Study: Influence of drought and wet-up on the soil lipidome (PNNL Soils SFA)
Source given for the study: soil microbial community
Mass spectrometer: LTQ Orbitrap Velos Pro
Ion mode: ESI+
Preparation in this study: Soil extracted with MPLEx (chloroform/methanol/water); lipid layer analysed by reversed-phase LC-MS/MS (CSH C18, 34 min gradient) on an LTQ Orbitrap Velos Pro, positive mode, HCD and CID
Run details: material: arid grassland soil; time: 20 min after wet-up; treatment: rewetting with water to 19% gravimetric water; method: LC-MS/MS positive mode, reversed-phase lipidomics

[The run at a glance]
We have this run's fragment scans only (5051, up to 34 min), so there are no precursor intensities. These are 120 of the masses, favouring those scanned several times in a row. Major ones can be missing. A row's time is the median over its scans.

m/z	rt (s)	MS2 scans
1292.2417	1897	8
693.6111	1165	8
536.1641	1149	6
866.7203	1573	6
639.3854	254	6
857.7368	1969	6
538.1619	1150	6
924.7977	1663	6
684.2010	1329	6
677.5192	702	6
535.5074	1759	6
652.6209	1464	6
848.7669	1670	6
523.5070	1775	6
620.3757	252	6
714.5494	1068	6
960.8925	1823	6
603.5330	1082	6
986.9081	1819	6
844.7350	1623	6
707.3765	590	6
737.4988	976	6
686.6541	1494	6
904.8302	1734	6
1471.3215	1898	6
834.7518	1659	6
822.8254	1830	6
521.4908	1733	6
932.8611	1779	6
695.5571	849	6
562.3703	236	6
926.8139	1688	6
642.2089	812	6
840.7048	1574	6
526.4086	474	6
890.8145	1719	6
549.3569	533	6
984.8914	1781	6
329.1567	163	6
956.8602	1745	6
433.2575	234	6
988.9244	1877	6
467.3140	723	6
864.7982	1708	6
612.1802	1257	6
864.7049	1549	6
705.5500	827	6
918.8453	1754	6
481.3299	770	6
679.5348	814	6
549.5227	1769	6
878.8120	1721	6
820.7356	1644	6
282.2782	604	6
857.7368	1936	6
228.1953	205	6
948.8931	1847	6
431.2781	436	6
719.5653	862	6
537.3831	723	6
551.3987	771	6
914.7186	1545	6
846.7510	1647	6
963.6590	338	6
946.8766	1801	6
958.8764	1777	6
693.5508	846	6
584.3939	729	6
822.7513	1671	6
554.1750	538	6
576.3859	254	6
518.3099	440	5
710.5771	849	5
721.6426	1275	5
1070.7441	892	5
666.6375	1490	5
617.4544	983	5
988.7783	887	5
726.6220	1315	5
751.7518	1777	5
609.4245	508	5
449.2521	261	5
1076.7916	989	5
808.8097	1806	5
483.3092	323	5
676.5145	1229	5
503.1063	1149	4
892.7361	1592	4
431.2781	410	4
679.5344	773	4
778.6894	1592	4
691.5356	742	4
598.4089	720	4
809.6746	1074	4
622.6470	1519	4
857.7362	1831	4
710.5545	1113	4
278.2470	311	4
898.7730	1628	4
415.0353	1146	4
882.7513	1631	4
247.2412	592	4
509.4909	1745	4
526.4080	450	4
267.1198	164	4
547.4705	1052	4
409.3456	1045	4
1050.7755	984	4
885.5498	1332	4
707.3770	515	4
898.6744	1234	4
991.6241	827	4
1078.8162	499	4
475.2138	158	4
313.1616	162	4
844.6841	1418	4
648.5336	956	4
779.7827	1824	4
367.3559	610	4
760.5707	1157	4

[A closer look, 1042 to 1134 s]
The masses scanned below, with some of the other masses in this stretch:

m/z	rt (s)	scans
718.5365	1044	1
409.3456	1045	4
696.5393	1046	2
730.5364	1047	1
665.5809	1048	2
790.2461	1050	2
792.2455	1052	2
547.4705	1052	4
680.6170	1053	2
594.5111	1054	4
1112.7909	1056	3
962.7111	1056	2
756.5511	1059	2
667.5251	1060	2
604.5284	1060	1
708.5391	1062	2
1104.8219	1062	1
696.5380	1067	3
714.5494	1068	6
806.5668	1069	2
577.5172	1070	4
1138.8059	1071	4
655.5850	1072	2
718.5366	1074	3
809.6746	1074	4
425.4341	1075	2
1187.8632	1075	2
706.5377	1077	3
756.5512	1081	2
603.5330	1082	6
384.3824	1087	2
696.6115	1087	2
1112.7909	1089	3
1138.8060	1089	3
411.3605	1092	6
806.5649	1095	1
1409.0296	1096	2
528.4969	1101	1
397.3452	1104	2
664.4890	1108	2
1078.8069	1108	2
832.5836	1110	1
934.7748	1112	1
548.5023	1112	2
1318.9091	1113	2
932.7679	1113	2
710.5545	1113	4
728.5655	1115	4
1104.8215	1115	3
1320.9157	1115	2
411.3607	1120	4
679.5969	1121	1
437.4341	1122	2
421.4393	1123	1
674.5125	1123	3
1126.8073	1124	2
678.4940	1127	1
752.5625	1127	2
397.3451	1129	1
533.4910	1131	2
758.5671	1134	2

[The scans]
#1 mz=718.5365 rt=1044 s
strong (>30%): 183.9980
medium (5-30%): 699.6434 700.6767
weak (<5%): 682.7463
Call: Tentative composition C39H77NO8P+. This scan alone may not settle the call. Some main peaks are unassigned, so the spectrum may be mixed.

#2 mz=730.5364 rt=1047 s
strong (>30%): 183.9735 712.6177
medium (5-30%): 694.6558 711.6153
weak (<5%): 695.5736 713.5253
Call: Tentative composition C40H77NO8P+. This scan alone may not settle the call. Some main peaks are unassigned, so the spectrum may be mixed.

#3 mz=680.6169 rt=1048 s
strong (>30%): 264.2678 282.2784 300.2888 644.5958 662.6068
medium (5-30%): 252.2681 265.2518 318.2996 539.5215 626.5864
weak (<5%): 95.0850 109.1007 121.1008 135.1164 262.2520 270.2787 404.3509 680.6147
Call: Probably Cer 42:2;O4, C42H81NO5, as [M+H]+. Estimated probability 0.78.
Peak assignments:
- 680.6147 = C42H82NO5+ precursor
- 662.6068 = C42H80NO4+
- 644.5958 = C42H78NO3+
- 626.5864 = C42H76NO2+
- 318.2996 = C18H40NO3+
- 300.2888 = C18H38NO2+
- 282.2784 = C18H36NO+
- 265.2518 = C18H33O+
- 264.2678 = C18H34N+
- 262.2520 = C18H32N+
- 252.2681 = C17H34N+
- 121.1008 = C9H13+
- 95.0850 = C7H11+

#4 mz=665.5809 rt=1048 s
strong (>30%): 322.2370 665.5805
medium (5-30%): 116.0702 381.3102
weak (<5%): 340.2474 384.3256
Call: Tentative composition C40H77N2O5+. Estimated probability 0.51.
Peak assignments:
- 665.5805 = C40H77N2O5+ precursor
- 381.3102 = C22H41N2O3+
- 340.2474 = C19H34NO4+
- 322.2370 = C19H32NO3+
- 116.0702 = C5H10NO2+

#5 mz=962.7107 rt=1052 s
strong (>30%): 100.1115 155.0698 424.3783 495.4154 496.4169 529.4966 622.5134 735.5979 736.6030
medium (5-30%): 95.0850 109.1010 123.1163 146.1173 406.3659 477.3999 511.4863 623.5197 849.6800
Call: Fragments with one fitting formula: 155.0698 C8H11O3+, 146.1173 C7H16NO2+, 123.1163 C9H15+, 109.1010 C8H13+, 100.1115 C6H14N+, 95.0850 C7H11+. No formula scored well. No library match.

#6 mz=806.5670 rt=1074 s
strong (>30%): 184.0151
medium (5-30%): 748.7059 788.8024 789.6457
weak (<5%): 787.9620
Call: Tentatively the lipid PC 38:6 (C46H80NO8P, [M+H]+). This scan alone may not settle the call. Estimated probability 0.67.
Peak assignments:
- 184.0151 = C7H7NO3P+

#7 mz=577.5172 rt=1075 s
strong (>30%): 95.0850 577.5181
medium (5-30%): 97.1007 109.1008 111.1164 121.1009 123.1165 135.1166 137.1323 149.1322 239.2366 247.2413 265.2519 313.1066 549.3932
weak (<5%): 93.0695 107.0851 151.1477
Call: Likely formula C37H70O5 ([M+H-H2O]+, ion C37H69O4+). Estimated probability 0.93. Class: Glycerolipids.
Peak assignments:
- 577.5181 = C37H69O4+ precursor
- 265.2519 = C18H33O+
- 247.2413 = C18H31+
- 239.2366 = C16H31O+
- 151.1477 = C11H19+
- 149.1322 = C11H17+
- 137.1323 = C10H17+
- 135.1166 = C10H15+
- 123.1165 = C9H15+
- 121.1009 = C9H13+
- 111.1164 = C8H15+
- 109.1008 = C8H13+
- 107.0851 = C8H11+
- 97.1007 = C7H13+
- 95.0850 = C7H11+
- 93.0695 = C7H9+

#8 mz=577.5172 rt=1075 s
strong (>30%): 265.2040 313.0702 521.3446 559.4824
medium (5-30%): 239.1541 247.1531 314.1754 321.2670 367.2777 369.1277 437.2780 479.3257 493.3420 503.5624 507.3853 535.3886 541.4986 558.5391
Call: Tentative composition C37H69O4+. This scan alone may not settle the call. Some main peaks are unassigned, so the spectrum may be mixed.

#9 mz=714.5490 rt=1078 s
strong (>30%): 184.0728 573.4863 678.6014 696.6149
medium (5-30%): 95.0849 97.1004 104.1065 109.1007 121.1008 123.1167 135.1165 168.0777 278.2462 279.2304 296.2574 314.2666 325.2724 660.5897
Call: Fragments with one fitting formula: 135.1165 C10H15+, 123.1167 C9H15+, 121.1008 C9H13+, 109.1007 C8H13+, 104.1065 C5H14NO+, 97.1004 C7H13+, 95.0849 C7H11+. Possible markers: 104.1065 (choline). No formula scored well. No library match.

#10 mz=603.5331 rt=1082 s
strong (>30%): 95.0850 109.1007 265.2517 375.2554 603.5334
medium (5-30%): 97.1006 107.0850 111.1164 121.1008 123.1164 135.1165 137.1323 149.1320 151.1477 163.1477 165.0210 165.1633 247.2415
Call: Tentative composition C39H71O4+. Estimated probability 0.52.
Peak assignments:
- 603.5334 = C39H71O4+ precursor
- 265.2517 = C18H33O+
- 247.2415 = C18H31+
- 165.1633 = C12H21+
- 163.1477 = C12H19+
- 151.1477 = C11H19+
- 149.1320 = C11H17+
- 137.1323 = C10H17+
- 135.1165 = C10H15+
- 123.1164 = C9H15+
- 121.1008 = C9H13+
- 111.1164 = C8H15+
- 109.1007 = C8H13+
- 107.0850 = C8H11+
- 97.1006 = C7H13+
- 95.0850 = C7H11+

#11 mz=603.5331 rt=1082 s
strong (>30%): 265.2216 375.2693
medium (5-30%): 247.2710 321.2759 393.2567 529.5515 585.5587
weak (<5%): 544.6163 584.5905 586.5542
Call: Tentative composition C39H71O4+. This scan alone may not settle the call. Some main peaks are unassigned, so the spectrum may be mixed.

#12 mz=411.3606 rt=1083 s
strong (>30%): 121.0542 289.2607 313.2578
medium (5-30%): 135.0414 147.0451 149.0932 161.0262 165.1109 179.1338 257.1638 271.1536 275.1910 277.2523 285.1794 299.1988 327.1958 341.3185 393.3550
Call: Ion formula C29H47O+; adduct and structure open. This scan alone may not settle the call. Some main peaks are unassigned, so the spectrum may be mixed.

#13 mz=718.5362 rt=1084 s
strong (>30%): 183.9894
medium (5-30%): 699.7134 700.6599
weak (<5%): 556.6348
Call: Tentative composition C39H77NO8P+. This scan alone may not settle the call.

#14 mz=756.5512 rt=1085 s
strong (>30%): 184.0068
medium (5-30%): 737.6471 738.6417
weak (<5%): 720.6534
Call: Tentative composition C42H79NO8P+. This scan alone may not settle the call. Estimated probability 0.82.

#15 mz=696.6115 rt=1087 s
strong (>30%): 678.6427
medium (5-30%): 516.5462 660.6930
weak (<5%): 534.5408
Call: Reads as inorganic or metal-containing ion. Estimated probability 0.80.

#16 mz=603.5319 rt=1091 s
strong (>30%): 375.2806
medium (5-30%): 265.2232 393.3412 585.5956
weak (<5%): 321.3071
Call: Tentative composition C39H71O4+. Some main peaks are unassigned, so the spectrum may be mixed.

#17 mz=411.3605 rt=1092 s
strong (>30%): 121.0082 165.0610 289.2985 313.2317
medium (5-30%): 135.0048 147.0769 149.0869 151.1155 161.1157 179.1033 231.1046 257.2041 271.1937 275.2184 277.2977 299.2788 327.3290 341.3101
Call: Ion formula C29H47O+; adduct and structure open. This scan alone may not settle the call. Some main peaks are unassigned, so the spectrum may be mixed.

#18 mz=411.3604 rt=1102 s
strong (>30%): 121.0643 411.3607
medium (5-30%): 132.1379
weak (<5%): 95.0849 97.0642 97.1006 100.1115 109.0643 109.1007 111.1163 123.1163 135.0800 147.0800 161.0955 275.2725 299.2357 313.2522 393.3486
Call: Likely formula C29H46O ([M+H]+, ion C29H47O+). Estimated probability 0.85.
Peak assignments:
- 411.3607 = C29H47O+ precursor
- 313.2522 = C22H33O+
- 299.2357 = C21H31O+
- 275.2725 = C20H35+
- 161.0955 = C11H13O+
- 147.0800 = C10H11O+
- 135.0800 = C9H11O+
- 123.1163 = C9H15+
- 121.0643 = C8H9O+
- 111.1163 = C8H15+
- 109.1007 = C8H13+
- 109.0643 = C7H9O+
- 97.1006 = C7H13+
- 97.0642 = C6H9O+
- 95.0849 = C7H11+
Ranked candidates for C29H46O [M+H]+:
- CCC(CCC(C)C1CCC2C3CC=C4CC(=O)C=CC4(C)C3CCC12C)C(C)C, p=0.48
- 5DFB5B8A-B23B-476A-A16D-E3081D5A7195, CCC(CCC(C)C1CCC2C3CCC4=CC=CC(=O)C4(C)C3CCC12C)C(C)C, p=0.05
- something else, p=0.47

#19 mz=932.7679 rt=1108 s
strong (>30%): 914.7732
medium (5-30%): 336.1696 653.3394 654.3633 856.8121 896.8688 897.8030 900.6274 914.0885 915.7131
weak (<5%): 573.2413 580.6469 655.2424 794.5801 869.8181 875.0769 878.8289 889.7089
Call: Tentative composition C60H102NO6+. Some main peaks are unassigned, so the spectrum may be mixed.

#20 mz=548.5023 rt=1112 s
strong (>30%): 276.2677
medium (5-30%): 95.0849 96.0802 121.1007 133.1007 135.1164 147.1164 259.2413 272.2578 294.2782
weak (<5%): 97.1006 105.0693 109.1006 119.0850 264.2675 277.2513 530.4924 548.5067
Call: Ion formula C35H66NO3+; adduct and structure open. Estimated probability 1.00.
Peak assignments:
- 548.5067 = C35H66NO3+ precursor
- 530.4924 = C35H64NO2+
- 294.2782 = C19H36NO+
- 276.2677 = C19H34N+
- 272.2578 = C16H34NO2+
- 259.2413 = C19H31+
- 147.1164 = C11H15+
- 135.1164 = C10H15+
- 133.1007 = C10H13+
- 121.1007 = C9H13+
- 119.0850 = C9H11+
- 105.0693 = C8H9+
- 97.1006 = C7H13+
- 96.0802 = C6H10N+
- 95.0849 = C7H11+

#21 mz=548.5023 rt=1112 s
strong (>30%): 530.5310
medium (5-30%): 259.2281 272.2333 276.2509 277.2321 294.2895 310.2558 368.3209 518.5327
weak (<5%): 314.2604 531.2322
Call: Ion formula C35H66NO3+; adduct and structure open. This scan alone may not settle the call. Some main peaks are unassigned, so the spectrum may be mixed.

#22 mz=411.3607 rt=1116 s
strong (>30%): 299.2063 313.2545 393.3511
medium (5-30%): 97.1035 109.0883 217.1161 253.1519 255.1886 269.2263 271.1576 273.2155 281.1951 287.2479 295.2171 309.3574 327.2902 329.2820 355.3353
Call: Likely formula C29H46O ([M+H]+, ion C29H47O+). Some main peaks are unassigned, so the spectrum may be mixed.

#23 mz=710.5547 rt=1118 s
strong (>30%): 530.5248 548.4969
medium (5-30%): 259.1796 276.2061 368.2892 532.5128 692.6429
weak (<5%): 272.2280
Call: Tentative composition C41H76NO8+. This scan alone may not settle the call.

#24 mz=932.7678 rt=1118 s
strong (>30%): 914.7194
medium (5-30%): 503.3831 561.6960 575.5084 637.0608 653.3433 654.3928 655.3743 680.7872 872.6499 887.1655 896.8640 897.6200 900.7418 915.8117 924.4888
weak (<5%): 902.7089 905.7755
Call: Tentative composition C60H102NO6+. Some main peaks are unassigned, so the spectrum may be mixed.

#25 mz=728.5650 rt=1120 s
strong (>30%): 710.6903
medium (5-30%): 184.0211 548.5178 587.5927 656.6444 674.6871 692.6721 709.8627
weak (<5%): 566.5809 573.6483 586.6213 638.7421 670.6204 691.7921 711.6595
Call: Tentative composition C41H78NO9+. This scan alone may not settle the call. Some main peaks are unassigned, so the spectrum may be mixed.

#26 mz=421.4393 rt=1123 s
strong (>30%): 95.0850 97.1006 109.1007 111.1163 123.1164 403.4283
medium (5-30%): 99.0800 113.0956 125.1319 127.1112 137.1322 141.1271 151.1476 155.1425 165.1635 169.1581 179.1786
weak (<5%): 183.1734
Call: Likely formula C29H56O ([M+H]+, ion C29H57O+). Estimated probability 0.80.
Peak assignments:
- 403.4283 = C29H55+
- 183.1734 = C12H23O+
- 179.1786 = C13H23+
- 169.1581 = C11H21O+
- 165.1635 = C12H21+
- 155.1425 = C10H19O+
- 151.1476 = C11H19+
- 141.1271 = C9H17O+
- 137.1322 = C10H17+
- 127.1112 = C8H15O+
- 125.1319 = C9H17+
- 123.1164 = C9H15+
- 113.0956 = C7H13O+
- 111.1163 = C8H15+
- 109.1007 = C8H13+
- 99.0800 = C6H11O+
- 97.1006 = C7H13+
- 95.0850 = C7H11+
Ranked candidates for C29H56O [M+H]+:
- nonacos-10-en-2-one, CCCCCCCCCCCCCCCCCCC=CCCCCCCCC(C)=O, p=0.18
- something else, p=0.82

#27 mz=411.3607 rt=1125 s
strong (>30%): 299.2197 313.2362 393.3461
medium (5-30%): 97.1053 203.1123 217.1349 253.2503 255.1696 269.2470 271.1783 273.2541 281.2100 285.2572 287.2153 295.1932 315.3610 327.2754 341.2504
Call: Tentative composition C29H47O+. Some main peaks are unassigned, so the spectrum may be mixed.

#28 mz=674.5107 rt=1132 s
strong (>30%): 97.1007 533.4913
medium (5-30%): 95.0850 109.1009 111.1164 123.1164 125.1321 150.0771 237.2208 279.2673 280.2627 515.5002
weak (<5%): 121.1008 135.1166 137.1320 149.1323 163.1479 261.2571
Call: Likely formula C37H72NO7P ([M+H]+, ion C37H73NO7P+). Estimated probability 0.80. Class: Glycerophospholipids.
Peak assignments:
- 533.4913 = C35H65O3+
- 515.5002 = C32H67O4+
- 280.2627 = C18H34NO+
- 279.2673 = C19H35O+
- 261.2571 = C19H33+
- 237.2208 = C16H29O+
- 137.1320 = C10H17+
- 135.1166 = C10H15+
- 125.1321 = C9H17+
- 123.1164 = C9H15+
- 121.1008 = C9H13+
- 111.1164 = C8H15+
- 109.1009 = C8H13+
- 97.1007 = C7H13+
- 95.0850 = C7H11+

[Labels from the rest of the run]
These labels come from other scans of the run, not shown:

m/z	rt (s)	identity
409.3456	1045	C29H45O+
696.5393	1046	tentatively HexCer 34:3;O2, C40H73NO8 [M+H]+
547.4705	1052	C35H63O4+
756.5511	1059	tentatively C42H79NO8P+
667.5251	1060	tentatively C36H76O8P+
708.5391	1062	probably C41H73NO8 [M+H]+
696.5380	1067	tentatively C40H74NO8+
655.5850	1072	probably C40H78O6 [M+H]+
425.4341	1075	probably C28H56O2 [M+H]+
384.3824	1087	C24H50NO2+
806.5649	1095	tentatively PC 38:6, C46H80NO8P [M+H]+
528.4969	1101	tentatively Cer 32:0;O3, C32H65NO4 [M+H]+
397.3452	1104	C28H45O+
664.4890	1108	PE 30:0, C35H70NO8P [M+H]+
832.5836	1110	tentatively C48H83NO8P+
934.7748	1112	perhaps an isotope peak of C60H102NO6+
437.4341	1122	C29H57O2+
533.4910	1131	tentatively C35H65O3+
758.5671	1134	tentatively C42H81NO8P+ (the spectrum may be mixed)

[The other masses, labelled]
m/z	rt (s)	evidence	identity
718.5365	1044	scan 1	tentatively C39H77NO8P+ (the spectrum may be mixed)
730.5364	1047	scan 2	tentatively C40H77NO8P+ (the spectrum may be mixed)
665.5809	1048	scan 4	tentatively C40H77N2O5+
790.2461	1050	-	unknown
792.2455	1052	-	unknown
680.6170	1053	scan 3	likely Cer 42:2;O4, C42H81NO5 [M+H]+
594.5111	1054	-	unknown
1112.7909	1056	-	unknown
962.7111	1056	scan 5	unknown
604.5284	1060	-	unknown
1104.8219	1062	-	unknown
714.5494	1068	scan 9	unknown
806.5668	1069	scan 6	tentatively PC 38:6, C46H80NO8P [M+H]+
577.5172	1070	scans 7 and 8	probably C37H70O5 [M+H-H2O]+
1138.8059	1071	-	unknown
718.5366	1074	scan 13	tentatively C39H77NO8P+
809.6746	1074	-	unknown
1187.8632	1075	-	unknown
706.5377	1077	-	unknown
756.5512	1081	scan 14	tentatively C42H79NO8P+
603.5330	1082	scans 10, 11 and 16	tentatively C39H71O4+
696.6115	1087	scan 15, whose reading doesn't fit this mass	unknown
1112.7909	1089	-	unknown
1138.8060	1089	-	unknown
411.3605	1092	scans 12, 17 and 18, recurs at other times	probably C29H46O [M+H]+ (perhaps background, or a peak's tail)
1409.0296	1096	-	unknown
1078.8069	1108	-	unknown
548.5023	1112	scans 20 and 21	C35H66NO3+
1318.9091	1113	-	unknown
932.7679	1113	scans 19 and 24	tentatively C60H102NO6+ (the spectrum may be mixed)
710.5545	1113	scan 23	tentatively C41H76NO8+
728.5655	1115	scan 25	tentatively C41H78NO9+ (the spectrum may be mixed)
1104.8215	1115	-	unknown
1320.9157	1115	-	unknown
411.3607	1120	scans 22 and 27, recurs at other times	probably C29H46O [M+H]+ (the spectrum may be mixed) (perhaps background, or a peak's tail)
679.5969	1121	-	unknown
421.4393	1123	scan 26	probably C29H56O [M+H]+
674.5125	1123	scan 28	probably C37H72NO7P [M+H]+
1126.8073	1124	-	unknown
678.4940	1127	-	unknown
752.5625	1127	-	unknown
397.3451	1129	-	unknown